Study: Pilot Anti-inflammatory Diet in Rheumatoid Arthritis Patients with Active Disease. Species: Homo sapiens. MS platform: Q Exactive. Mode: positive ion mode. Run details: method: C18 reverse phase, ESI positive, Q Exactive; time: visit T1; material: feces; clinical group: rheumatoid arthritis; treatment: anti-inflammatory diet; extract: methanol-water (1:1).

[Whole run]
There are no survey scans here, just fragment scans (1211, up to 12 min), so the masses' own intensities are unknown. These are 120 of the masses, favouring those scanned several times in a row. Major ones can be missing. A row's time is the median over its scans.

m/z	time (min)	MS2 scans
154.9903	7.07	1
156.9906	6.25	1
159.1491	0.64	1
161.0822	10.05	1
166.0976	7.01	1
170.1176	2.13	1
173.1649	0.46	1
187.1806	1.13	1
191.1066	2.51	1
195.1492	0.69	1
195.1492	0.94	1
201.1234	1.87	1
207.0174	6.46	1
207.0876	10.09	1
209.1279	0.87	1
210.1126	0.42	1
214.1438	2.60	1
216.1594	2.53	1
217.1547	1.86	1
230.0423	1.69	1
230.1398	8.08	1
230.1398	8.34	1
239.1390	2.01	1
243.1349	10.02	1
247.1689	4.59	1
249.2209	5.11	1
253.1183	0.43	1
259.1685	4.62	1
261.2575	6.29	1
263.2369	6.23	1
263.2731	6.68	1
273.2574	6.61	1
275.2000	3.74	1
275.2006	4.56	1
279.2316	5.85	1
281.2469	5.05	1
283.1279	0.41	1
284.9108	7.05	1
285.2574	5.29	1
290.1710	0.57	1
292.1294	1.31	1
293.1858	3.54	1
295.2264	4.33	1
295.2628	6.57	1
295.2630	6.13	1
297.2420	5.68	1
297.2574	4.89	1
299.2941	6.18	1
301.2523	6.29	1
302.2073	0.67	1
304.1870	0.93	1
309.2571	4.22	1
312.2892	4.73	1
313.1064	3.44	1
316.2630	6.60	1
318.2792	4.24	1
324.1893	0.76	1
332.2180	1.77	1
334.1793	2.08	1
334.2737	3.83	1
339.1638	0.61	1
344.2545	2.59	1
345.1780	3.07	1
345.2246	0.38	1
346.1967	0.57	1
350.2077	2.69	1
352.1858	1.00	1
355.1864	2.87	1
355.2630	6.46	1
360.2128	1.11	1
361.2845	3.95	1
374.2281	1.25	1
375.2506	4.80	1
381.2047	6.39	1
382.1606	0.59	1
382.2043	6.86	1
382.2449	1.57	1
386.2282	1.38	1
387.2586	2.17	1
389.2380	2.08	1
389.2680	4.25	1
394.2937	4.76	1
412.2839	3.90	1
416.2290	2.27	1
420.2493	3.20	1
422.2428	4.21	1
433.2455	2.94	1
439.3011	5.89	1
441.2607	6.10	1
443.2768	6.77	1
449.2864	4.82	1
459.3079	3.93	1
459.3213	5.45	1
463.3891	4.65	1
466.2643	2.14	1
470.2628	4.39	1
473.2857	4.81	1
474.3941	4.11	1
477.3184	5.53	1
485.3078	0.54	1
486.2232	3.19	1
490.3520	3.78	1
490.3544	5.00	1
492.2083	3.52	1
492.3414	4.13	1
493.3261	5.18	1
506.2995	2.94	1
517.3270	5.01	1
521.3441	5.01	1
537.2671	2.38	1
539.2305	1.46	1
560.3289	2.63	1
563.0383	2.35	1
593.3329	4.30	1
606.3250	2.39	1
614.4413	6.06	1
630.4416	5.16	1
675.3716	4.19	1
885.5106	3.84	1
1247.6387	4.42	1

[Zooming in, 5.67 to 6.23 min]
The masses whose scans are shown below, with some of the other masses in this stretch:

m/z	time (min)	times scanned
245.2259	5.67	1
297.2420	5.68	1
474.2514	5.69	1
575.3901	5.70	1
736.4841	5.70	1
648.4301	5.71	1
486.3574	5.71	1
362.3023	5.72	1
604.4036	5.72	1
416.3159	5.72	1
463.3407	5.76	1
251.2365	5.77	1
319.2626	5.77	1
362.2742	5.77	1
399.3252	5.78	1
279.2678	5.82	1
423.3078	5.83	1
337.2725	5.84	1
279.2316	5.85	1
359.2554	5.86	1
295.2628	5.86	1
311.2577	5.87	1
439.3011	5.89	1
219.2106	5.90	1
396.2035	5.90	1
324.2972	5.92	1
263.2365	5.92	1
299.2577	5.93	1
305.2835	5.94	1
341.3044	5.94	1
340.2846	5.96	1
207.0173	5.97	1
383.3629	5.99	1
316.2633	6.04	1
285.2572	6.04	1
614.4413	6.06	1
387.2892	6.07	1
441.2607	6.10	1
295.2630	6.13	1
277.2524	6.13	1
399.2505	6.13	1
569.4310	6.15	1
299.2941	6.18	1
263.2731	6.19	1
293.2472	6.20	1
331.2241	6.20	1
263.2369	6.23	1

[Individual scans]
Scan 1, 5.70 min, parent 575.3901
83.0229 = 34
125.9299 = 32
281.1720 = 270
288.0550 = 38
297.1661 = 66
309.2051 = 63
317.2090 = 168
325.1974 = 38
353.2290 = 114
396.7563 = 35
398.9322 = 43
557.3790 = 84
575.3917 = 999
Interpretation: Ranked ion formulas (unconfirmed): C29H55N2O9+ 0.86. If right, neutral C29H54N2O9, [M+H]+. Under C29H55N2O9+: assigned product ions: 557.3790 C29H53N2O8+, 353.2290 C15H33N2O7+, 325.1974 C13H29N2O7+, 317.2090 C15H29N2O5+, 309.2051 C18H29O4+, 297.1661 C11H25N2O7+, 281.1720 C11H25N2O6+. Mass differences fit H2O to 557.3790.

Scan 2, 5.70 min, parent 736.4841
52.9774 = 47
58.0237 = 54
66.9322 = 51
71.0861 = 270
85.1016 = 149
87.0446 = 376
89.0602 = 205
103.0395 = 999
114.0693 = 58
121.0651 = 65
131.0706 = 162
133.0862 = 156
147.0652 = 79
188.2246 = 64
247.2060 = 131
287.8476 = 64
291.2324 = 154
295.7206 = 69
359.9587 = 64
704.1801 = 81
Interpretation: Ion C37H70NO13+, likely [M+NH4]+ of C37H66O13; structure open. Estimated probability 0.97.
Peak assignments: 291.2324: C19H31O2+; 247.2060: C17H27O+; 147.0652: C6H11O4+; 133.0862: C6H13O3+; 131.0706: C6H11O3+; 121.0651: C8H9O+; 103.0395: C4H7O3+; 89.0602: C4H9O2+; 87.0446: C4H7O2+; 85.1016: C6H13+; 71.0861: C5H11+
Possible structures for C37H66O13 [M+NH4]+ (probability): 0.45 CCCCCCCCCc1ccc(OCCOCCOCCOCCOCCOCCOCCOCCOCCOCCOCC(=O)O)cc1; 0.07 CCC(C)CCC(CC)c1ccc(OCCOCCOCCOCCOCCOCCOCCOCCOCCOCCOCC(=O)O)cc1; 0.48 other

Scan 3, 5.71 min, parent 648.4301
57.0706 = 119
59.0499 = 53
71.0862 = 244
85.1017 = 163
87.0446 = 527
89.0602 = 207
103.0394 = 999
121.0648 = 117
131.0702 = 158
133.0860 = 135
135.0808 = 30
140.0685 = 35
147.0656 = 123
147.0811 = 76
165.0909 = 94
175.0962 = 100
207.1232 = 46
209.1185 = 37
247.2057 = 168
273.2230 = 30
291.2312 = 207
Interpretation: Level 3: related to the [M+NH4]+ ion of Nonoxynol-9, CCCCCCCCCc1ccc(OCCOCCOCCOCCOCCOCCOCCOCCOCCO)cc1, with +O -H2 (+13.9793 Da). Formula C33H58O11, [M+NH4]+. Probably CH2 oxidized to a carbonyl; the site is not known. The link is tentative.
Peak assignments: 291.2312: C19H31O2+; 247.2057: C17H27O+; 175.0962: C8H15O4+; 165.0909: C10H13O2+; 147.0811: C10H11O+; 147.0656: C6H11O4+; 135.0808: C9H11O+; 133.0860: C6H13O3+; 131.0702: C6H11O3+; 121.0648: C8H9O+; 103.0394: C4H7O3+; 89.0602: C4H9O2+; 87.0446: C4H7O2+; 85.1017: C6H13+; 71.0862: C5H11+; 57.0706: C4H9+

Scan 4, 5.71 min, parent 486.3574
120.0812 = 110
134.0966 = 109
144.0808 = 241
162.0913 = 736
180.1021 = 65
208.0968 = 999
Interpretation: Tentative composition C30H48NO4+. Estimated probability 0.50.
Peak assignments: 208.0968: C11H14NO3+; 180.1021: C10H14NO2+; 162.0913: C10H12NO+; 144.0808: C10H10N+; 134.0966: C9H12N+; 120.0812: C8H10N+

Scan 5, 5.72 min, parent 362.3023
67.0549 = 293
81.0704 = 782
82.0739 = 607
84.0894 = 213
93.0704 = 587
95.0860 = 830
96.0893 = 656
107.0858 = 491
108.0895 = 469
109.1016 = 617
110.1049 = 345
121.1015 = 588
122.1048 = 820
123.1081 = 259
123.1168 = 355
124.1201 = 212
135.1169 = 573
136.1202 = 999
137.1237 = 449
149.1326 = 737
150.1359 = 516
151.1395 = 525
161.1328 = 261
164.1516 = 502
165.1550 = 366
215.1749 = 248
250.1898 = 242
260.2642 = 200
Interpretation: Tentative composition C21H41NNaO2+. This ion alone may not settle the call.

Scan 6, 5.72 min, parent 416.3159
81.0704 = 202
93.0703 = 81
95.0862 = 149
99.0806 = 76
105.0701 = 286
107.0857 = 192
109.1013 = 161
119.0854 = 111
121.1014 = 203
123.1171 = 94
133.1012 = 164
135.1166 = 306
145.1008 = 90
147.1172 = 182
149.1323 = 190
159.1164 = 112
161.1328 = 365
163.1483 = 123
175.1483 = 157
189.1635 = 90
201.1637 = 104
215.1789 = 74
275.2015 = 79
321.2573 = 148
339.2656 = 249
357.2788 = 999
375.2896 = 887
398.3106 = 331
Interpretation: The ion is C26H42NO3+. Estimated probability 0.96. Class: Steroids and steroid derivatives.
Peak assignments: 375.2896: C24H39O3+ (C2H3N lost); 357.2788: C24H37O2+ (C2H5NO lost); 321.2573: C24H33+; 275.2015: C18H27O2+; 215.1789: C16H23+; 201.1637: C15H21+; 189.1635: C14H21+; 175.1483: C13H19+; 163.1483: C12H19+; 161.1328: C12H17+; 159.1164: C12H15+; 149.1323: C11H17+; 147.1172: C11H15+; 145.1008: C11H13+; 135.1166: C10H15+; 133.1012: C10H13+; 123.1171: C9H15+; 121.1014: C9H13+; 119.0854: C9H11+; 109.1013: C8H13+; 107.0857: C8H11+; 105.0701: C8H9+; 99.0806: C6H11O+; 95.0862: C7H11+; 93.0703: C7H9+; 81.0704: C6H9+

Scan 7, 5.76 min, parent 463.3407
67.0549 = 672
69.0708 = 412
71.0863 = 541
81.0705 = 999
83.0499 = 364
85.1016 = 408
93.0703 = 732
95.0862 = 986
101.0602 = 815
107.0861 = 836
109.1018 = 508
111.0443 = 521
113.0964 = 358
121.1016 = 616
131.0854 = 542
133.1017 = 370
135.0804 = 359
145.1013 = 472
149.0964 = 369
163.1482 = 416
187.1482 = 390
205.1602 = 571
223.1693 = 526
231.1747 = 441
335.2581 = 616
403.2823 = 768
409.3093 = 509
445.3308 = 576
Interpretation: Tentative composition C28H47O5+. Estimated probability 0.81.
Peak assignments: 445.3308: C28H45O4+ (H2O lost); 409.3093: C28H41O2+ (3 H2O lost); 335.2581: C21H35O3+; 231.1747: C16H23O+; 223.1693: C14H23O2+; 187.1482: C14H19+; 163.1482: C12H19+; 149.0964: C10H13O+; 145.1013: C11H13+; 135.0804: C9H11O+; 133.1017: C10H13+; 131.0854: C10H11+; 121.1016: C9H13+; 113.0964: C7H13O+; 111.0443: C6H7O2+; 109.1018: C8H13+; 107.0861: C8H11+; 101.0602: C5H9O2+; 95.0862: C7H11+; 93.0703: C7H9+; 85.1016: C6H13+; 83.0499: C5H7O+; 81.0705: C6H9+; 71.0863: C5H11+; 69.0708: C5H9+; 67.0549: C5H7+

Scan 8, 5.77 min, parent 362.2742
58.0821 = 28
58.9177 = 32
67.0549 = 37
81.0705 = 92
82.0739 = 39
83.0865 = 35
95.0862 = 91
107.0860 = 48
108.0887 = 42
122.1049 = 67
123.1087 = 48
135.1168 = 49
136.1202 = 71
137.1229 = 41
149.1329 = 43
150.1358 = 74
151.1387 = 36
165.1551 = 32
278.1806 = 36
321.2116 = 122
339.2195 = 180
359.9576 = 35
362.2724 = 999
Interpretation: Small ions: 149.1329 C11H17+, 135.1168 C10H15+, 107.0860 C8H11+, 95.0862 C7H11+, 81.0705 C6H9+, 67.0549 C5H7+.

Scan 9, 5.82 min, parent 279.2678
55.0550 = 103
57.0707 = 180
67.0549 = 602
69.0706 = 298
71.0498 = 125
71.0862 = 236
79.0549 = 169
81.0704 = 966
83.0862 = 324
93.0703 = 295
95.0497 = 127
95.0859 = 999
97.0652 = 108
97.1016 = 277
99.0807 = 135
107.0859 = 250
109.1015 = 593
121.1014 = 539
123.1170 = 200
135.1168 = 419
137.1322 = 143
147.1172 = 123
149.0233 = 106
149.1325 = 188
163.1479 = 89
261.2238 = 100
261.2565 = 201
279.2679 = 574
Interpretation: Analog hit: FA 16:1 | [M+H-H2O]+ | delta +42.0470 | +C3H6. Ion formula C19H35O+. Reads as C3H6 more (longer chain). The formula is firmer than the structure.
Peak assignments: 279.2679: precursor; 163.1479: C12H19+; 149.1325: C11H17+; 147.1172: C11H15+; 137.1322: C10H17+; 135.1168: C10H15+; 123.1170: C9H15+; 121.1014: C9H13+; 109.1015: C8H13+; 107.0859: C8H11+; 99.0807: C6H11O+; 97.1016: C7H13+; 97.0652: C6H9O+; 95.0859: C7H11+; 93.0703: C7H9+; 83.0862: C6H11+; 81.0704: C6H9+; 79.0549: C6H7+; 71.0862: C5H11+; 71.0498: C4H7O+; 69.0706: C5H9+; 67.0549: C5H7+; 57.0707: C4H9+; 55.0550: C4H7+

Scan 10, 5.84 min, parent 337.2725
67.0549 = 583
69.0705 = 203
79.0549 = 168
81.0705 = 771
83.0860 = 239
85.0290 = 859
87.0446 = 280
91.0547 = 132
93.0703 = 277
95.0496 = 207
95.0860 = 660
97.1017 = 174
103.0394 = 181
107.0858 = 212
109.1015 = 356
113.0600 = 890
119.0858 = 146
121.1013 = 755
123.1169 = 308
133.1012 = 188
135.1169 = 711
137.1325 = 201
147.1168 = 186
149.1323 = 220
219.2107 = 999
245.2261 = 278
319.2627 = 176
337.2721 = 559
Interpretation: The ion is C21H37O3+. Estimated probability 0.99.
Peak assignments: 337.2721: precursor; 319.2627: C21H35O2+ (H2O lost); 245.2261: C18H29+ (C3H8O3 lost); 219.2107: C16H27+; 149.1323: C11H17+; 147.1168: C11H15+; 137.1325: C10H17+; 135.1169: C10H15+; 133.1012: C10H13+; 123.1169: C9H15+; 121.1013: C9H13+; 119.0858: C9H11+; 113.0600: C6H9O2+; 109.1015: C8H13+; 107.0858: C8H11+; 103.0394: C4H7O3+; 97.1017: C7H13+; 95.0860: C7H11+; 95.0496: C6H7O+; 93.0703: C7H9+; 91.0547: C7H7+; 87.0446: C4H7O2+; 85.0290: C4H5O2+; 83.0860: C6H11+; 81.0705: C6H9+; 79.0549: C6H7+; 69.0705: C5H9+; 67.0549: C5H7+

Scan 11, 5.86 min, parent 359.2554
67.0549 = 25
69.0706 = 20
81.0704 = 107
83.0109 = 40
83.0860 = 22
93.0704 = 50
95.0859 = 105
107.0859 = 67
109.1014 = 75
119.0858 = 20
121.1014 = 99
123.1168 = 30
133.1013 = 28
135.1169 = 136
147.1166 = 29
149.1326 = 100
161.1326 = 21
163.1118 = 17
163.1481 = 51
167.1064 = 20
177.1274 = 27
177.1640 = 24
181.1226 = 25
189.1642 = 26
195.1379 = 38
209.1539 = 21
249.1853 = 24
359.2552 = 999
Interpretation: Tentative composition C21H36NaO3+. This ion alone may not settle the call. Estimated probability 0.76.
Peak assignments: 359.2552: precursor; 249.1853: C16H25O2+; 209.1539: C13H21O2+; 195.1379: C12H19O2+; 189.1642: C14H21+; 181.1226: C11H17O2+; 177.1640: C13H21+; 177.1274: C12H17O+; 167.1064: C10H15O2+; 163.1481: C12H19+; 163.1118: C11H15O+; 161.1326: C12H17+; 149.1326: C11H17+; 147.1166: C11H15+; 135.1169: C10H15+; 133.1013: C10H13+; 123.1168: C9H15+; 121.1014: C9H13+; 119.0858: C9H11+; 109.1014: C8H13+; 107.0859: C8H11+; 95.0859: C7H11+; 93.0704: C7H9+; 83.0860: C6H11+; 83.0109: C2H4NaO2+; 81.0704: C6H9+; 69.0706: C5H9+; 67.0549: C5H7+

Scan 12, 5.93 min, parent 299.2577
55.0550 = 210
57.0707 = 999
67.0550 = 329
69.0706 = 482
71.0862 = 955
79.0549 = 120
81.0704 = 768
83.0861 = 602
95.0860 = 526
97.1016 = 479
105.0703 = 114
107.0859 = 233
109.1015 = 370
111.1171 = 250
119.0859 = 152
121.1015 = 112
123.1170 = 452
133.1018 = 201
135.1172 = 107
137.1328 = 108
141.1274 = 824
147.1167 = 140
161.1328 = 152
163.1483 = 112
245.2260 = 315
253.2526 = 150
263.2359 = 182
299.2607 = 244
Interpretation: The ion is C18H35O3+. Estimated probability 1.00. Class: Fatty Acyls.
Peak assignments: 299.2607: precursor; 253.2526: C17H33O+ (CH2O2 lost); 245.2260: C18H29+ (3 H2O lost); 163.1483: C12H19+; 161.1328: C12H17+; 147.1167: C11H15+; 141.1274: C9H17O+; 137.1328: C10H17+; 135.1172: C10H15+; 133.1018: C10H13+; 123.1170: C9H15+; 121.1015: C9H13+; 119.0859: C9H11+; 111.1171: C8H15+; 109.1015: C8H13+; 107.0859: C8H11+; 105.0703: C8H9+; 97.1016: C7H13+; 95.0860: C7H11+; 83.0861: C6H11+; 81.0704: C6H9+; 79.0549: C6H7+; 71.0862: C5H11+; 69.0706: C5H9+; 67.0550: C5H7+; 57.0707: C4H9+; 55.0550: C4H7+

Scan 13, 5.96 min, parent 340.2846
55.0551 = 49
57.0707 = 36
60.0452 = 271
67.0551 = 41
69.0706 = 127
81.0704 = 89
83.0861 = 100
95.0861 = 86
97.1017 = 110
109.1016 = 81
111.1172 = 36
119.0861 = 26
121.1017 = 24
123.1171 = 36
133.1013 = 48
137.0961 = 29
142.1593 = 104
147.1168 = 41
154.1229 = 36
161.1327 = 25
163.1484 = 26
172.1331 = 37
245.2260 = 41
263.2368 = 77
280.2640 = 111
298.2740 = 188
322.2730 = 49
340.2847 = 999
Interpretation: Ion C20H38NO3+, likely [M+H]+ of C20H37NO3; structure open. Estimated probability 0.80.
Peak assignments: 340.2847: precursor; 322.2730: C20H36NO2+ (H2O lost); 298.2740: C18H36NO2+ (C2H2O lost); 280.2640: C18H34NO+ (C2H4O2 lost); 263.2368: C18H31O+ (C2H7NO2 lost); 245.2260: C18H29+; 172.1331: C9H18NO2+; 163.1484: C12H19+; 161.1327: C12H17+; 154.1229: C9H16NO+; 147.1168: C11H15+; 142.1593: C9H20N+; 137.0961: C9H13O+; 133.1013: C10H13+; 123.1171: C9H15+; 121.1017: C9H13+; 119.0861: C9H11+; 111.1172: C8H15+; 109.1016: C8H13+; 97.1017: C7H13+; 95.0861: C7H11+; 83.0861: C6H11+; 81.0704: C6H9+; 69.0706: C5H9+; 67.0551: C5H7+; 60.0452: C2H6NO+; 57.0707: C4H9+; 55.0551: C4H7+

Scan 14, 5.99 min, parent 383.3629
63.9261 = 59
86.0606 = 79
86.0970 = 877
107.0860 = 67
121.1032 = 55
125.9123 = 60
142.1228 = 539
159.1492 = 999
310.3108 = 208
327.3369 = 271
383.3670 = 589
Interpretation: Ranked ion formulas (unconfirmed): C23H47N2O2+ 0.88. If right, neutral C23H46N2O2, [M+H]+. Under C23H47N2O2+: assigned ions: 327.3369 C20H43N2O+, 310.3108 C20H40NO+, 159.1492 C8H19N2O+, 142.1228 C8H16NO+, 107.0860 C8H11+, 86.0970 C5H12N+, 86.0606 C4H8NO+.

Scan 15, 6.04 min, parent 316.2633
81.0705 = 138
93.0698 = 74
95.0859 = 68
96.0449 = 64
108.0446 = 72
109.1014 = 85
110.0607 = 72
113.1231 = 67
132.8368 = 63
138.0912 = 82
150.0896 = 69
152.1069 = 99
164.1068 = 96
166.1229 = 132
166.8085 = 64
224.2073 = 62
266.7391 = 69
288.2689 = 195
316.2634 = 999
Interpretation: Tentative composition C21H34NO+. Estimated probability 0.74.
Peak assignments: 316.2634: precursor; 288.2689: C20H34N+ (CO lost); 166.1229: C10H16NO+; 164.1068: C10H14NO+; 152.1069: C9H14NO+; 138.0912: C8H12NO+; 110.0607: C6H8NO+; 109.1014: C8H13+; 108.0446: C6H6NO+; 96.0449: C5H6NO+; 95.0859: C7H11+; 93.0698: C7H9+; 81.0705: C6H9+

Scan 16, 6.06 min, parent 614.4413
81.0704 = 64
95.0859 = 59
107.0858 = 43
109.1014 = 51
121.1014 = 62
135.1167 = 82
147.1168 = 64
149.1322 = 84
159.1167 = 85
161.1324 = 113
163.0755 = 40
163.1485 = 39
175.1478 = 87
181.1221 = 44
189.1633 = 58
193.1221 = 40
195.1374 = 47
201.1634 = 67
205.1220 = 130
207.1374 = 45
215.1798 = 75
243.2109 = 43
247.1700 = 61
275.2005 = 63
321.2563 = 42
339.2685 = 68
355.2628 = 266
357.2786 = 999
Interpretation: Tentative composition C37H60NO6+. Estimated probability 0.68.
Peak assignments: 357.2786: C24H37O2+; 355.2628: C24H35O2+; 339.2685: C24H35O+; 275.2005: C18H27O2+; 247.1700: C16H23O2+; 243.2109: C18H27+; 215.1798: C16H23+; 207.1374: C13H19O2+; 205.1220: C13H17O2+; 201.1634: C15H21+; 195.1374: C12H19O2+; 193.1221: C12H17O2+; 189.1633: C14H21+; 181.1221: C11H17O2+; 175.1478: C13H19+; 161.1324: C12H17+; 159.1167: C12H15+; 149.1322: C11H17+; 147.1168: C11H15+; 135.1167: C10H15+; 121.1014: C9H13+; 109.1014: C8H13+; 107.0858: C8H11+; 95.0859: C7H11+; 81.0704: C6H9+

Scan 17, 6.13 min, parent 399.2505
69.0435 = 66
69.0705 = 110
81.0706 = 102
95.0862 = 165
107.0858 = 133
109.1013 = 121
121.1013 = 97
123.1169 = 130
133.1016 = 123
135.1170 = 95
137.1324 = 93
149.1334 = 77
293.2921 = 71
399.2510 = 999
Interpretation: Tentative composition C18H40O7P+. This spectrum alone may not be enough to confirm it. Estimated probability 0.67.
Peak assignments: 399.2510: precursor; 149.1334: C11H17+; 137.1324: C10H17+; 135.1170: C10H15+; 133.1016: C10H13+; 123.1169: C9H15+; 121.1013: C9H13+; 109.1013: C8H13+; 107.0858: C8H11+; 95.0862: C7H11+; 81.0706: C6H9+; 69.0705: C5H9+
Possible structures for C18H39O7P [M+H]+ (probability): 0.51 Tri(butoxyethyl)phosphate, CCCCOCCOP(=O)(OCCOCCCC)OCCOCCCC; 0.03 tris[2-(2-methylpropoxy)ethyl] phosphate, CC(C)COCCOP(=O)(OCCOCC(C)C)OCCOCC(C)C; 0.46 other

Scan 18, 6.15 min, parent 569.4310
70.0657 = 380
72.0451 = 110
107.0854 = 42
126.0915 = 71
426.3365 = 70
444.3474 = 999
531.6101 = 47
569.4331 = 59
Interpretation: Tentative composition C35H57N2O4+. Estimated probability 0.79.
Peak assignments: 569.4331: precursor; 444.3474: C28H46NO3+; 426.3365: C28H44NO2+; 126.0915: C7H12NO+; 107.0854: C8H11+; 72.0451: C3H6NO+; 70.0657: C4H8N+

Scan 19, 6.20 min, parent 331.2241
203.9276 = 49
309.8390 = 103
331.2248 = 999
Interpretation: The ion is C19H32NaO3+. This ion alone may not settle the call.

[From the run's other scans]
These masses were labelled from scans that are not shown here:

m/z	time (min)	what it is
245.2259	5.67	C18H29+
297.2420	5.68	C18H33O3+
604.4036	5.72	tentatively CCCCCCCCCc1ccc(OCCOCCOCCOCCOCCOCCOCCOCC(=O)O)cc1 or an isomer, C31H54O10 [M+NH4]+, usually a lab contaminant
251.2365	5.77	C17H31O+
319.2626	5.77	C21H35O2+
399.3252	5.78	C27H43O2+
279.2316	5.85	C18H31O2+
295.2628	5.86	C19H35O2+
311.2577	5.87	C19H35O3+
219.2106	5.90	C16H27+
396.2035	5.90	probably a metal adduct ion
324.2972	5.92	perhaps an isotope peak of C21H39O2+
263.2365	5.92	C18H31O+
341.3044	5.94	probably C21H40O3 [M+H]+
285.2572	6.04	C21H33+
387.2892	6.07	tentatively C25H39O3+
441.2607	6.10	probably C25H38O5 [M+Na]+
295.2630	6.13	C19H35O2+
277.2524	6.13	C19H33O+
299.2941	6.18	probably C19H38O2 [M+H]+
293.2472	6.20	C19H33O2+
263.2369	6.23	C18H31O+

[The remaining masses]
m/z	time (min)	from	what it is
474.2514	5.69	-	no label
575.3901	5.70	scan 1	no label
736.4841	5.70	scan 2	probably C37H66O13 [M+NH4]+
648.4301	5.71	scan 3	probably C33H58O11 [M+NH4]+
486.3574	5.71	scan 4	tentatively C30H48NO4+
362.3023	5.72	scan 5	tentatively C21H41NNaO2+
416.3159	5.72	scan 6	C26H42NO3+
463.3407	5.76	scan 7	tentatively C28H47O5+
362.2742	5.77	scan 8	no label
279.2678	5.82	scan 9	C19H35O+
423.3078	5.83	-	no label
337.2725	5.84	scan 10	C21H37O3+
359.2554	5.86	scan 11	tentatively C21H36NaO3+
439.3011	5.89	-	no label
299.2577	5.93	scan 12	C18H35O3+
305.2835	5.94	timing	probably [M+H-2H2O]+ of the molecule that gives 341.3044 (C21H40O3)
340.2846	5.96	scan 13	probably C20H37NO3 [M+H]+
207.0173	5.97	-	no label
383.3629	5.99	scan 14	no label
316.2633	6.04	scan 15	tentatively C21H34NO+
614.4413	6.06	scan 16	tentatively C37H60NO6+
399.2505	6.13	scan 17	tentatively C18H40O7P+
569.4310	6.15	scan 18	tentatively C35H57N2O4+
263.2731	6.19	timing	probably [M+H-2H2O]+ of the molecule that gives 299.2941 (C19H38O2)
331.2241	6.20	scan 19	probably C19H32NaO3+

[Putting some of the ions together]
- At 5.94 min, 2 masses probably come from one molecule, C21H40O3: 341.3044 [M+H]+ and 305.2835 [M+H-2H2O]+.
- At 6.18 min, 2 masses probably come from one molecule, C19H38O2: 299.2941 [M+H]+ and 263.2731 [M+H-2H2O]+.